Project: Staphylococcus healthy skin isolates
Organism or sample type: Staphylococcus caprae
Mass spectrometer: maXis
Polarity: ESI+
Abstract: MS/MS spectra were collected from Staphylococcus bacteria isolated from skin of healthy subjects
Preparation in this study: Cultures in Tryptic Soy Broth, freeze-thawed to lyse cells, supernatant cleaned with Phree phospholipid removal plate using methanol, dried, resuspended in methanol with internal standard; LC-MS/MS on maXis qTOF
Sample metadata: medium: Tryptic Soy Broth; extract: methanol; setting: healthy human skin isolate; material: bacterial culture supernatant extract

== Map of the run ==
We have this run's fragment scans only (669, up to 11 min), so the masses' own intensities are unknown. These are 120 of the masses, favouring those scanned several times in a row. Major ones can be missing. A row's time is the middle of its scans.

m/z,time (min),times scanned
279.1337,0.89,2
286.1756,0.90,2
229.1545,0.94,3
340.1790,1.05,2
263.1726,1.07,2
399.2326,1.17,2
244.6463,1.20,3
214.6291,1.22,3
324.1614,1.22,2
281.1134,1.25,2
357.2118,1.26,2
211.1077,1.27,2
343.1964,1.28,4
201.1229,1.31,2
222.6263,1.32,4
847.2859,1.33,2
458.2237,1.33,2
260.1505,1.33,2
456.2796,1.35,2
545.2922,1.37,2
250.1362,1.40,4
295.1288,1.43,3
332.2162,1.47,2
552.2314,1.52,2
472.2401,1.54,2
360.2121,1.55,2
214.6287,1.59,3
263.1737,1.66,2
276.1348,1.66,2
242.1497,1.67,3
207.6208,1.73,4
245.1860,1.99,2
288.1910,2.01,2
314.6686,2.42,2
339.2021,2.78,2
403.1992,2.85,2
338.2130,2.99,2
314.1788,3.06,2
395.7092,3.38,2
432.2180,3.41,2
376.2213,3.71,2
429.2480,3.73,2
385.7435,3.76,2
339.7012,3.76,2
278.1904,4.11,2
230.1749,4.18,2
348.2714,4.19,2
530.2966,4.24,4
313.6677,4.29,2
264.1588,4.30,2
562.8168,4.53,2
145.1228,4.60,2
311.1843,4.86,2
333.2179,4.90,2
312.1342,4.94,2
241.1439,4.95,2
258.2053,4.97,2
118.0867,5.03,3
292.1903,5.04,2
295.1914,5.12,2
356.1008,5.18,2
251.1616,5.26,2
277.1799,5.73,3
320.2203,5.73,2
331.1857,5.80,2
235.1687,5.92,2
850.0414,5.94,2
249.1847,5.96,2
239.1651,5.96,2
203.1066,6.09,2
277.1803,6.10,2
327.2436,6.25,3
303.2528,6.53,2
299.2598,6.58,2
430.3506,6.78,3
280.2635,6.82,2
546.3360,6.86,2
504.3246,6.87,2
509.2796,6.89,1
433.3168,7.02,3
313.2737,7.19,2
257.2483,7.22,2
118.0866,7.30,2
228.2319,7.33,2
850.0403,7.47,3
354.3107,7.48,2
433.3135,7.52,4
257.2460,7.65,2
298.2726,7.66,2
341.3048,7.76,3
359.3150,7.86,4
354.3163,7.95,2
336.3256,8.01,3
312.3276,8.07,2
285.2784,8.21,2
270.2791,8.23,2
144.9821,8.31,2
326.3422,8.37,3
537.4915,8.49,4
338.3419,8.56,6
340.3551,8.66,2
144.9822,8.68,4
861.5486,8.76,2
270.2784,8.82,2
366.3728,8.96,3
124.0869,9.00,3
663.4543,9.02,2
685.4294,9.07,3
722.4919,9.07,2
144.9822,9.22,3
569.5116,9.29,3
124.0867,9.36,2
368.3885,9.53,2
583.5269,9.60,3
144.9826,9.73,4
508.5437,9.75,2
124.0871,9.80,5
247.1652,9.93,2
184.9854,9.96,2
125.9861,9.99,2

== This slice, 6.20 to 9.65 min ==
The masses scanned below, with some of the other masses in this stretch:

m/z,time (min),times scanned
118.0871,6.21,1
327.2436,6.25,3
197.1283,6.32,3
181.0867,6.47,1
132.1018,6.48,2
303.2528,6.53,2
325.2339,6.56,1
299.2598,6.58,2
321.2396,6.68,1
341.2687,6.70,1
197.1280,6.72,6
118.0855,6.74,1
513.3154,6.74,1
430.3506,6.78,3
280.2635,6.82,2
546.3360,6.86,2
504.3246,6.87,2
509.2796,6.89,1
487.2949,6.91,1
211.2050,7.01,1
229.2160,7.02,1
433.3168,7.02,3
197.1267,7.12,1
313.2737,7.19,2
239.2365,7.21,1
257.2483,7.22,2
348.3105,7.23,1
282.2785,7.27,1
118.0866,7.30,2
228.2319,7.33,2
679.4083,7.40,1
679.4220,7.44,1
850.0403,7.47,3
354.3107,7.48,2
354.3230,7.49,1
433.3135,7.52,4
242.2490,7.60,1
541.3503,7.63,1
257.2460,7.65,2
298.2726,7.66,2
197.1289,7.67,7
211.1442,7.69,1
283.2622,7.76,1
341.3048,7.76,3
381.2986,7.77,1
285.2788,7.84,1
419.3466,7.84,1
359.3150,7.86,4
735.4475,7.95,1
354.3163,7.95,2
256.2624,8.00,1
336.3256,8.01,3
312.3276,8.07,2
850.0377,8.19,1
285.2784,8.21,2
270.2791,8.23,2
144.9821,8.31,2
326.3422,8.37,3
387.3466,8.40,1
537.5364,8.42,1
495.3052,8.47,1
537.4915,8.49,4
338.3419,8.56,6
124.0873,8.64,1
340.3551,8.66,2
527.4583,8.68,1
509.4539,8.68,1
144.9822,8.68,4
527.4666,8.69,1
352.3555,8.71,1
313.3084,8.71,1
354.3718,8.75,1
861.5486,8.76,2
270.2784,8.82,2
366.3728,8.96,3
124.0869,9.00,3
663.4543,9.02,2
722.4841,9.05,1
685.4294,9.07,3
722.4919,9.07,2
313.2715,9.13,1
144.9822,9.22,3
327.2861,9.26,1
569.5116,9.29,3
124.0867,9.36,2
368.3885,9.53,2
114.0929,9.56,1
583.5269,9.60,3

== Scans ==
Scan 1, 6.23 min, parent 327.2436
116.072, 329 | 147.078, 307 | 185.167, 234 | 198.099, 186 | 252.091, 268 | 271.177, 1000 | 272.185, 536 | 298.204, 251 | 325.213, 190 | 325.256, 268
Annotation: Ion formula probably C21H31N2O+. This scan alone may not settle the call.

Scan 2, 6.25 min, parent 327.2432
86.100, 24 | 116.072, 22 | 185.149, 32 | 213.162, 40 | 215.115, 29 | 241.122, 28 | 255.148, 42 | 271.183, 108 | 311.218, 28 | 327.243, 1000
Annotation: Composition C21H31N2O+; not identified further. This scan alone may not settle the call.

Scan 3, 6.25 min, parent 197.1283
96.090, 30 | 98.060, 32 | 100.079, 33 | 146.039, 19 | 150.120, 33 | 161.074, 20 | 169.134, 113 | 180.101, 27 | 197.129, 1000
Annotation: Ion C10H17N2O2+, likely [M+H]+ of C10H16N2O2; structure open.
Peak formulas, by exact mass:
197.129: C10H17N2O2+ precursor
180.101: C10H14NO2+ (loss of NH3)
169.134: C9H17N2O+ (loss of CO)
98.060: C5H8NO+ (loss of C5H9NO)
Possible structures for C10H16N2O2 [M+H]+ (probability):
CCCC1NC(=O)C2CCCN2C1=O: 0.11
3-cyclopropyl-6-propan-2-ylpiperazine-2,5-dione, CC(C)C1NC(=O)C(C2CC2)NC1=O: 0.04
not listed: 0.85

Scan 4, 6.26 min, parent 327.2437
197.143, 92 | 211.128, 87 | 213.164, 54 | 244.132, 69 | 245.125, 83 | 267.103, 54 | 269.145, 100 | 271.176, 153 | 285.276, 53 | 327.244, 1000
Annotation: Ion formula probably C21H31N2O+. This scan alone may not settle the call.

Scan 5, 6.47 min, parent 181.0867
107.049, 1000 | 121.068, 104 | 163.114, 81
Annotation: Ion C10H13O3+, likely [M+H]+ of C10H12O3; structure open.
Peak formulas, by exact mass:
107.049: C7H7O+ (loss of C3H6O2)
Possible structures for C10H12O3 [M+H]+ (probability):
Methyl 3-(4-hydroxyphenyl)propionate, COC(=O)CCc1ccc(O)cc1: 0.26
ethyl 2-(7-oxabicyclo[4.1.0]hepta-2,4-dien-2-yl)acetate, CCOC(=O)CC1=CC=CC2OC12: 0.04
not listed: 0.70

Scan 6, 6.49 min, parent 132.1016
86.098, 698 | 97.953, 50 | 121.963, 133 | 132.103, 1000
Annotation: Composition C6H14NO2+; not identified further.

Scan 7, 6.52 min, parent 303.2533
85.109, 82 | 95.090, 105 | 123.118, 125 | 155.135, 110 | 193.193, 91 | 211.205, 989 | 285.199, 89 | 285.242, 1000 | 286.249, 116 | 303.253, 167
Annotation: Tentatively the lipid MG 14:0 (C17H34O4, [M+H]+). This scan alone may not settle the call.
Peak formulas, by exact mass:
303.253: C17H35O4+ precursor
285.242: C17H33O3+ (loss of H2O)
211.205: C14H27O+ (loss of C3H8O3)
193.193: C14H25+
123.118: C9H15+

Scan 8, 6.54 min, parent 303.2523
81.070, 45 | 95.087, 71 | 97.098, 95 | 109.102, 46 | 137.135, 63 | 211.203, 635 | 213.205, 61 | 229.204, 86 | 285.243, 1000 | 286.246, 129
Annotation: Tentatively the lipid MG 14:0 (C17H34O4, [M+H]+). This scan alone may not settle the call.
Peak formulas, by exact mass:
285.243: C17H33O3+ (loss of H2O)
211.203: C14H27O+ (loss of C3H8O3)
109.102: C8H13+
81.070: C6H9+

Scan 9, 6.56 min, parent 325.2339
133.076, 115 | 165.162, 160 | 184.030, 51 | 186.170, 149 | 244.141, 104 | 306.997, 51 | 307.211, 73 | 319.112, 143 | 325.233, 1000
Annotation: Appears at about the same time as scan 7, and together they fit one molecule, C17H34O4, as [M+H]+ there and [M+Na]+ here. The ion is then C17H34NaO4+.

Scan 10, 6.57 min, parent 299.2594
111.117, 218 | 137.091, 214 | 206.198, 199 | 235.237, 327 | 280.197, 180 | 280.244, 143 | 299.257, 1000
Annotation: Ion formula probably C18H35O3+. This scan alone may not settle the call.

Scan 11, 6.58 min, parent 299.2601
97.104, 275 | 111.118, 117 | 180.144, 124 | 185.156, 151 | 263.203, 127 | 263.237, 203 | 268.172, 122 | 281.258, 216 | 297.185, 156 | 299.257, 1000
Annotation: Ion formula probably C18H35O3+. This scan alone may not settle the call.

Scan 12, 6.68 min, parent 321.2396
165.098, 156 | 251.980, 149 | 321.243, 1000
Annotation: Ion formula probably C18H34NaO3+. Another ion of the same compound would help confirm this.

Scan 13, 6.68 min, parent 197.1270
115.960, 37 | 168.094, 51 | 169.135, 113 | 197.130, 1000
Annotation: Composition C10H17N2O2+; not identified further. This scan alone may not settle the call.

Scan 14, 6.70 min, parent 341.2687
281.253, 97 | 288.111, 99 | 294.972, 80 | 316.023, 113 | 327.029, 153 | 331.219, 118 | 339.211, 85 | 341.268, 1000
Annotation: Ion formula probably C20H37O4+. Another ion of the same compound would help confirm this.

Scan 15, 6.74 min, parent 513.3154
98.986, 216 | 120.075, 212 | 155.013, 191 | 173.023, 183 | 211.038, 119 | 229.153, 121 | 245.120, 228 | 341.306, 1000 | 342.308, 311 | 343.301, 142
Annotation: Tentatively the lipid LPG 18:0 (C24H49O9P, [M+H]+).

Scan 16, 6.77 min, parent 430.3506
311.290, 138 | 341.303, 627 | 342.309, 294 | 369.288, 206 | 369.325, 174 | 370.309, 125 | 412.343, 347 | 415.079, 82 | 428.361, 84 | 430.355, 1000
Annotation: C24H48NO5+ fits the precursor's mass; [M+H]+ of C24H47NO5. Structure not assigned.
Peak formulas, by exact mass:
430.355: C24H48NO5+ precursor
412.343: C24H46NO4+ (loss of H2O)
341.303: C21H41O3+ (loss of C3H7NO2)
311.290: C20H39O2+

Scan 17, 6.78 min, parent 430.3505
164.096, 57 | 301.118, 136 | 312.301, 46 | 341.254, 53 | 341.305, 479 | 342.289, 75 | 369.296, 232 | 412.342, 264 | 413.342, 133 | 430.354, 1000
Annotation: Mass differences fit H2O to 412.342. Candidate ion formulas, none certain: C24H48NO5+ 0.87. The first would be C24H47NO5 as [M+H]+. Under C24H48NO5+: peaks explained: 412.342 C24H46NO4+, 369.296 C22H41O4+, 341.305 C21H41O3+. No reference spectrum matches.

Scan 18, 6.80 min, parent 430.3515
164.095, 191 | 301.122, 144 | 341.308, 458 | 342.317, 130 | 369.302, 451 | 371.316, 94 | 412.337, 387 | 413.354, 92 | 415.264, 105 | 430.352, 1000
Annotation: Candidate ion formulas, none certain: C24H48NO5+ 0.46. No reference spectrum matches.

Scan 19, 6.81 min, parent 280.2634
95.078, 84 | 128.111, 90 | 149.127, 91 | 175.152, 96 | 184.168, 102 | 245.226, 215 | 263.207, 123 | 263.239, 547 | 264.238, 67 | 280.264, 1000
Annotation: Tentatively the lipid FA 18:2 amide (C18H33NO, [M+H]+).
Peak formulas, by exact mass:
280.264: C18H34NO+ precursor
263.239: C18H31O+ (loss of NH3)
245.226: C18H29+ (loss of H2O + NH3)
184.168: C11H22NO+ (loss of C7H12)

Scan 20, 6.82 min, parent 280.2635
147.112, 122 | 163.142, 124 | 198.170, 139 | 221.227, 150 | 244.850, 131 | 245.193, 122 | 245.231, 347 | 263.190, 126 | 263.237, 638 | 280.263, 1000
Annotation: Tentatively the lipid FA 18:2 amide (C18H33NO, [M+H]+).

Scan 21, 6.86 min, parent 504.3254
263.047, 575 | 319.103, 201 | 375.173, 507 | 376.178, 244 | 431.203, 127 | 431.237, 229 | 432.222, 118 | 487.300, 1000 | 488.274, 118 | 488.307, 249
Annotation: Ion formula probably C29H47NO4P+.
Peak formulas, by exact mass:
487.300: C29H44O4P+ (loss of NH3)
431.237: C25H36O4P+ (loss of C4H11N)
375.173: C21H28O4P+
Possible structures for C29H43O4P [M+NH4]+ (probability):
CC(C)(C)c1cc2c(c(C(C)(C)C)c1)OP(=O)(O)Oc1c(cc(C(C)(C)C)cc1C(C)(C)C)C2: 0.47
not listed: 0.53

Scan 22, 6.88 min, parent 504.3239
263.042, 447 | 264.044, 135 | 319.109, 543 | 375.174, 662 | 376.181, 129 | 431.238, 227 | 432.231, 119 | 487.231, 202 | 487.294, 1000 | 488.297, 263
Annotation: Ion formula probably C29H47NO4P+.
Peak formulas, by exact mass:
487.294: C29H44O4P+ (loss of NH3)
432.231: C24H35NO4P+ (loss of C5H12)
431.238: C25H36O4P+ (loss of C4H11N)
375.174: C21H28O4P+
319.109: C17H20O4P+
Possible structures for C29H43O4P [M+NH4]+ (probability):
CC(C)(C)c1cc2c(c(C(C)(C)C)c1)OP(=O)(O)Oc1c(cc(C(C)(C)C)cc1C(C)(C)C)C2: 0.47
not listed: 0.53

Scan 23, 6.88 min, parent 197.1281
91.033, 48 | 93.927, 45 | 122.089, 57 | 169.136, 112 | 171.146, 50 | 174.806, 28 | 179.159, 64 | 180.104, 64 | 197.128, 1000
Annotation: Composition C10H17N2O2+; not identified further. This scan alone may not settle the call.

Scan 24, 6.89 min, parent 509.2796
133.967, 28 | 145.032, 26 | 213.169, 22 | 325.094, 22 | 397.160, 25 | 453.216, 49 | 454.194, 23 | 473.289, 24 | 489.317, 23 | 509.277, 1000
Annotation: Ion formula probably C29H43NaO4P+. Another ion of the same compound would help confirm this.

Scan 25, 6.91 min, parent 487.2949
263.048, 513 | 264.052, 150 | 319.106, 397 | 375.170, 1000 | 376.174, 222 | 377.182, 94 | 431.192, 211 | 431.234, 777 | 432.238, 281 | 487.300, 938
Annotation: Tentatively CC(C)(C)c1cc2c(c(C(C)(C)C)c1)OP(=O)(O)Oc1c(cc(C(C)(C)C)cc1C(C)(C)C)C2 (C29H43O4P, [M+H]+). Likely class: Organic phosphoric acids and derivatives.
Peak formulas, by exact mass:
487.300: C29H44O4P+ precursor
431.234: C25H36O4P+ (loss of C4H8)
375.170: C21H28O4P+
319.106: C17H20O4P+
Possible structures for C29H43O4P [M+H]+ (probability):
CC(C)(C)c1cc2c(c(C(C)(C)C)c1)OP(=O)(O)Oc1c(cc(C(C)(C)C)cc1C(C)(C)C)C2: 0.54
COP1(=O)Oc2c(cc(C(C)(C)C)cc2C(C)(C)C)-c2cc(C(C)(C)C)cc(C(C)(C)C)c2O1: 0.03
CC(C)(C)c1cc(C(C)(C)C)c2cc1Cc1cc(c(C(C)(C)C)cc1C(C)(C)C)OP(=O)(O)O2: 0.03
not listed: 0.40

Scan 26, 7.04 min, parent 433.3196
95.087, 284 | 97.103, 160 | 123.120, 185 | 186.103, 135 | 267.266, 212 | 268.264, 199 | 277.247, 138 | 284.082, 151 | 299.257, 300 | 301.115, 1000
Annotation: Fragments with one fitting formula: 97.103 C7H13+, 95.087 C7H11+. Formula: undetermined. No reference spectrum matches.

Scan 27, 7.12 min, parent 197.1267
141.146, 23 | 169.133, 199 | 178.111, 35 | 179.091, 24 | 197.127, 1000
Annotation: Ion C10H17N2O2+, likely [M+H]+ of C10H16N2O2; structure open. This scan alone may not settle the call.
Peak formulas, by exact mass:
197.127: C10H17N2O2+ precursor
169.133: C9H17N2O+ (loss of CO)

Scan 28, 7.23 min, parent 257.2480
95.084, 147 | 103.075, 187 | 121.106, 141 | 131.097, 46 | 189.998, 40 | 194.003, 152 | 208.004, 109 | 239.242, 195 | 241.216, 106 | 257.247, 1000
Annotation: Ion formula probably C16H33O2+.

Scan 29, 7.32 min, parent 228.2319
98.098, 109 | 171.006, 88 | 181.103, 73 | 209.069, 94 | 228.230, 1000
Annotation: Ion formula probably C14H30NO+.

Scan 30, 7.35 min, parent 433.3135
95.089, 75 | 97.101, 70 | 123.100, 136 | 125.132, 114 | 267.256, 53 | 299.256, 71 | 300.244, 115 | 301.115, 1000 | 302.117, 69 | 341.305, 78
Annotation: Fragments with one fitting formula: 125.132 C9H17+, 97.101 C7H13+. Formula: undetermined. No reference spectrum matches.

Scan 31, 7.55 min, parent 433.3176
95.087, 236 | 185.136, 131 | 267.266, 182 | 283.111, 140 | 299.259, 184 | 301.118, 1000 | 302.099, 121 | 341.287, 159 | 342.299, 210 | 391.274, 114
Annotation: Mass differences fit C3H6 to 391.274. Fragments with one fitting formula: 95.087 C7H11+. Formula: undetermined. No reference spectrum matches.

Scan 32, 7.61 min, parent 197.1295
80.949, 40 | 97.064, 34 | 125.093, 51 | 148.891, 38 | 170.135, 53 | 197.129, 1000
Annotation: Ion formula probably C10H17N2O2+. This scan alone may not settle the call.

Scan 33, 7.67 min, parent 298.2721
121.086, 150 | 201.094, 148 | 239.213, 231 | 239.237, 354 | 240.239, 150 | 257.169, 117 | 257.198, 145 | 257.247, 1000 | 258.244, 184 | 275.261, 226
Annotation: Ion formula probably C18H36NO2+.
Peak formulas, by exact mass:
258.244: C15H32NO2+ (loss of C3H4)
257.247: C16H33O2+ (loss of C2H3N)
239.237: C16H31O+ (loss of C2H5NO)

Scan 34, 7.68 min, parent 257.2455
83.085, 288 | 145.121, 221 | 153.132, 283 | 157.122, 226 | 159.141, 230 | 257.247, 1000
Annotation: Ion formula probably C16H33O2+.
Peak formulas, by exact mass:
257.247: C16H33O2+ precursor
157.122: C9H17O2+
145.121: C8H17O2+
83.085: C6H11+
Possible structures for C16H32O2 [M+H]+ (probability):
Octyl octanoate, CCCCCCCCOC(=O)CCCCCCC: 0.37
not listed: 0.63

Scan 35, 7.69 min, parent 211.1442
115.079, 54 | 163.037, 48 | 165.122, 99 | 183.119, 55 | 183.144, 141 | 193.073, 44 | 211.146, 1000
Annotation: Composition C11H19N2O2+; not identified further. This scan alone may not settle the call.

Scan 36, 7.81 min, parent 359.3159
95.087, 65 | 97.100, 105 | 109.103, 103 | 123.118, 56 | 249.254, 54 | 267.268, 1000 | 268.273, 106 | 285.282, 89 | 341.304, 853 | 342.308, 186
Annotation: Composition C21H43O4+; not identified further. Likely class: Glycerolipids.
Peak formulas, by exact mass:
341.304: C21H41O3+ (loss of H2O)
267.268: C18H35O+ (loss of C3H8O3)
123.118: C9H15+
97.100: C7H13+

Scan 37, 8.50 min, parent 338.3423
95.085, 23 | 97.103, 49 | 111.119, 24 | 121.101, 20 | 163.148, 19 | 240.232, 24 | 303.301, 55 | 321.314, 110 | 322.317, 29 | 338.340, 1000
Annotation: Ion C22H44NO+, likely [M+H]+ of C22H43NO; structure open. Likely class: Fatty Acyls.
Peak formulas, by exact mass:
338.340: C22H44NO+ precursor
321.314: C22H41O+ (loss of NH3)
303.301: C22H39+ (loss of H2O + NH3)
240.232: C15H30NO+ (loss of C7H14)
163.148: C12H19+
121.101: C9H13+
97.103: C7H13+
95.085: C7H11+

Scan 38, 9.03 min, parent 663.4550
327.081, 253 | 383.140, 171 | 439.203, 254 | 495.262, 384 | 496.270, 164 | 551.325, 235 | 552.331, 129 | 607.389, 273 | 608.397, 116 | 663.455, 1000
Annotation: Composition C42H64O4P+; not identified further. Likely class: Organic phosphoric acids and derivatives.
Peak formulas, by exact mass:
663.455: C42H64O4P+ precursor
607.389: C38H56O4P+ (loss of C4H8)
551.325: C34H48O4P+
495.262: C30H40O4P+
439.203: C26H32O4P+
383.140: C22H24O4P+

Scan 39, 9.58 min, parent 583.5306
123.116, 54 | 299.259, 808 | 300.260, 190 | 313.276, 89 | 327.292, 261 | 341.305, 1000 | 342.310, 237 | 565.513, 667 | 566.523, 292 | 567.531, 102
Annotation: Ion formula probably C36H71O5+.
Peak formulas, by exact mass:
565.513: C36H69O4+ (loss of H2O)
341.305: C21H41O3+
327.292: C20H39O3+
313.276: C19H37O3+
299.259: C18H35O3+
123.116: C9H15+

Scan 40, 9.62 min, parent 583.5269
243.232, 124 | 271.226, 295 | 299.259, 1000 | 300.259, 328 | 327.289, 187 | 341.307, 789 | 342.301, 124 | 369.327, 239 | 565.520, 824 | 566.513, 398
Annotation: Ion formula probably C36H71O5+.
Peak formulas, by exact mass:
565.520: C36H69O4+ (loss of H2O)
341.307: C21H41O3+
327.289: C20H39O3+
299.259: C18H35O3+
271.226: C16H31O3+
243.232: C15H31O2+

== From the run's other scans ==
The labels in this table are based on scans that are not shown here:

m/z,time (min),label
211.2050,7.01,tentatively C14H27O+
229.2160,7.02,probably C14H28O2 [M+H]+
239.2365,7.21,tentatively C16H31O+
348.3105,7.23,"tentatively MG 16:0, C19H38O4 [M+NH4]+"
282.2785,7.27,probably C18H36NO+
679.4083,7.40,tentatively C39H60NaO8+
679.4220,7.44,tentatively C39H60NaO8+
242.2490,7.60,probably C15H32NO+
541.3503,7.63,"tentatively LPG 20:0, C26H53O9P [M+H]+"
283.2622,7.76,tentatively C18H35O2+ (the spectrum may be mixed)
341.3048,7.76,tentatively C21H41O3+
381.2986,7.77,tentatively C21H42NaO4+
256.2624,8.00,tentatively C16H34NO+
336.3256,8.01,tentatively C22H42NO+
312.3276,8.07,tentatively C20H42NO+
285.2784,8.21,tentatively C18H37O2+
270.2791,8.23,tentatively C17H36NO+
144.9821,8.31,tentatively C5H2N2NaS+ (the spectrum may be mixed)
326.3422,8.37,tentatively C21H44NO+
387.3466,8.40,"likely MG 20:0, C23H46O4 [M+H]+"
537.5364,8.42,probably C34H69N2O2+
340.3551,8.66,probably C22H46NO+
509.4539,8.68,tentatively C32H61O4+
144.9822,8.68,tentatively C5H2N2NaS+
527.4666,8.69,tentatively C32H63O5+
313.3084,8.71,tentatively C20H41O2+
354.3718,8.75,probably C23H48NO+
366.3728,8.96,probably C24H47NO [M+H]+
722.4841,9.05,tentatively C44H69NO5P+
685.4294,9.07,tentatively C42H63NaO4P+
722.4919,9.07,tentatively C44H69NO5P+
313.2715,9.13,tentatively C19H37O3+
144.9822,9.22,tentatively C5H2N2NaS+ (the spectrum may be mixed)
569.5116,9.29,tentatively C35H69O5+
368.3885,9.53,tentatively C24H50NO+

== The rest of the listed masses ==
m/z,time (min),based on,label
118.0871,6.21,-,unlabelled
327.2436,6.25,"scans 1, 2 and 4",tentatively C21H31N2O+
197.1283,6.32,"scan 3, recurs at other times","probably C10H16N2O2 [M+H]+ (perhaps background, or a peak's tail)"
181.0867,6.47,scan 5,probably C10H12O3 [M+H]+
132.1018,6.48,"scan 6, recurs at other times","probably C6H14NO2+ (perhaps background, or a peak's tail)"
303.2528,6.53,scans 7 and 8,"tentatively MG 14:0, C17H34O4 [M+H]+"
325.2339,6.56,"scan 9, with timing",probably [M+Na]+ of the molecule that gives 303.2528 (tentatively MG 14:0)
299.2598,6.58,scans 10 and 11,tentatively C18H35O3+
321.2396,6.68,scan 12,tentatively C18H34NaO3+
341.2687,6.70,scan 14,tentatively C20H37O4+
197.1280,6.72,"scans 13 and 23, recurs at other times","probably C10H17N2O2+ (perhaps background, or a peak's tail)"
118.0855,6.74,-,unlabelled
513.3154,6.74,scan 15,"tentatively LPG 18:0, C24H49O9P [M+H]+"
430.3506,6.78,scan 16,probably C24H47NO5 [M+H]+
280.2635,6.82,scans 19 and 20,"tentatively FA 18:2 amide, C18H33NO [M+H]+"
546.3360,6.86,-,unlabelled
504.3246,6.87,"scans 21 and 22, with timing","probably [M+NH4]+ of the molecule that gives 487.2949 (C29H43O4P), usually a lab contaminant"
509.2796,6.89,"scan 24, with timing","probably [M+Na]+ of the molecule that gives 487.2949 (C29H43O4P), usually a lab contaminant"
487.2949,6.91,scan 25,"tentatively CC(C)(C)c1cc2c(c(C(C)(C)C)c1)OP(=O)(O)Oc1c(cc(C(C)(C)C)cc1C(C)(C)C)C2, C29H43O4P [M+H]+, usually a lab contaminant"
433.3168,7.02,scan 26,unlabelled
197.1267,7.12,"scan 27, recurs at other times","probably C10H16N2O2 [M+H]+ (perhaps background, or a peak's tail)"
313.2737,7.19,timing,probably [M+H-H2O]+ of the molecule that gives 348.3105 (tentatively MG 16:0)
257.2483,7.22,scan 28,tentatively C16H33O2+
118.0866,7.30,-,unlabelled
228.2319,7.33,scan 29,tentatively C14H30NO+
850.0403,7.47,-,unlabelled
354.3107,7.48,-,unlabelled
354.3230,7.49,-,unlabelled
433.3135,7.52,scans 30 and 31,unlabelled
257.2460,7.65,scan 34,tentatively C16H33O2+
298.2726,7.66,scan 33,tentatively C18H36NO2+
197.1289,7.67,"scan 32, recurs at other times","tentatively C10H17N2O2+ (perhaps background, or a peak's tail)"
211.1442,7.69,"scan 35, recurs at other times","probably C11H19N2O2+ (perhaps background, or a peak's tail)"
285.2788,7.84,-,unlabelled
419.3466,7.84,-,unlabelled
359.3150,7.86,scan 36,C21H43O4+
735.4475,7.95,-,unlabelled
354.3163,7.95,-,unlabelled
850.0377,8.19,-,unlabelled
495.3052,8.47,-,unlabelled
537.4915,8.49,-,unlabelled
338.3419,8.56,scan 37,probably C22H43NO [M+H]+
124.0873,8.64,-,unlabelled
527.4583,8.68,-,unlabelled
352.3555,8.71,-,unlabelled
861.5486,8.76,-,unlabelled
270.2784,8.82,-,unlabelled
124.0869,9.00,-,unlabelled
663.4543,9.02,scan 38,C42H64O4P+
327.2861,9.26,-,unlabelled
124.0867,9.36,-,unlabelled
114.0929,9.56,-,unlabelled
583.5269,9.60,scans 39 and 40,tentatively C36H71O5+

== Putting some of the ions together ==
- At 6.53 min, 2 masses probably come from one molecule, tentatively MG 14:0 (C17H34O4): 303.2528 [M+H]+ and 325.2339 [M+Na]+.
- At 6.91 min, 3 masses probably come from one molecule, tentatively CC(C)(C)c1cc2c(c(C(C)(C)C)c1)OP(=O)(O)Oc1c(cc(C(C)(C)C)cc1C(C)(C)C)C2 (C29H43O4P), usually a lab contaminant: 487.2949 [M+H]+, 509.2796 [M+Na]+ and 504.3246 [M+NH4]+.
- At 7.23 min, 2 masses probably come from one molecule, tentatively MG 16:0 (C19H38O4): 348.3105 [M+NH4]+ and 313.2737 [M+H-H2O]+.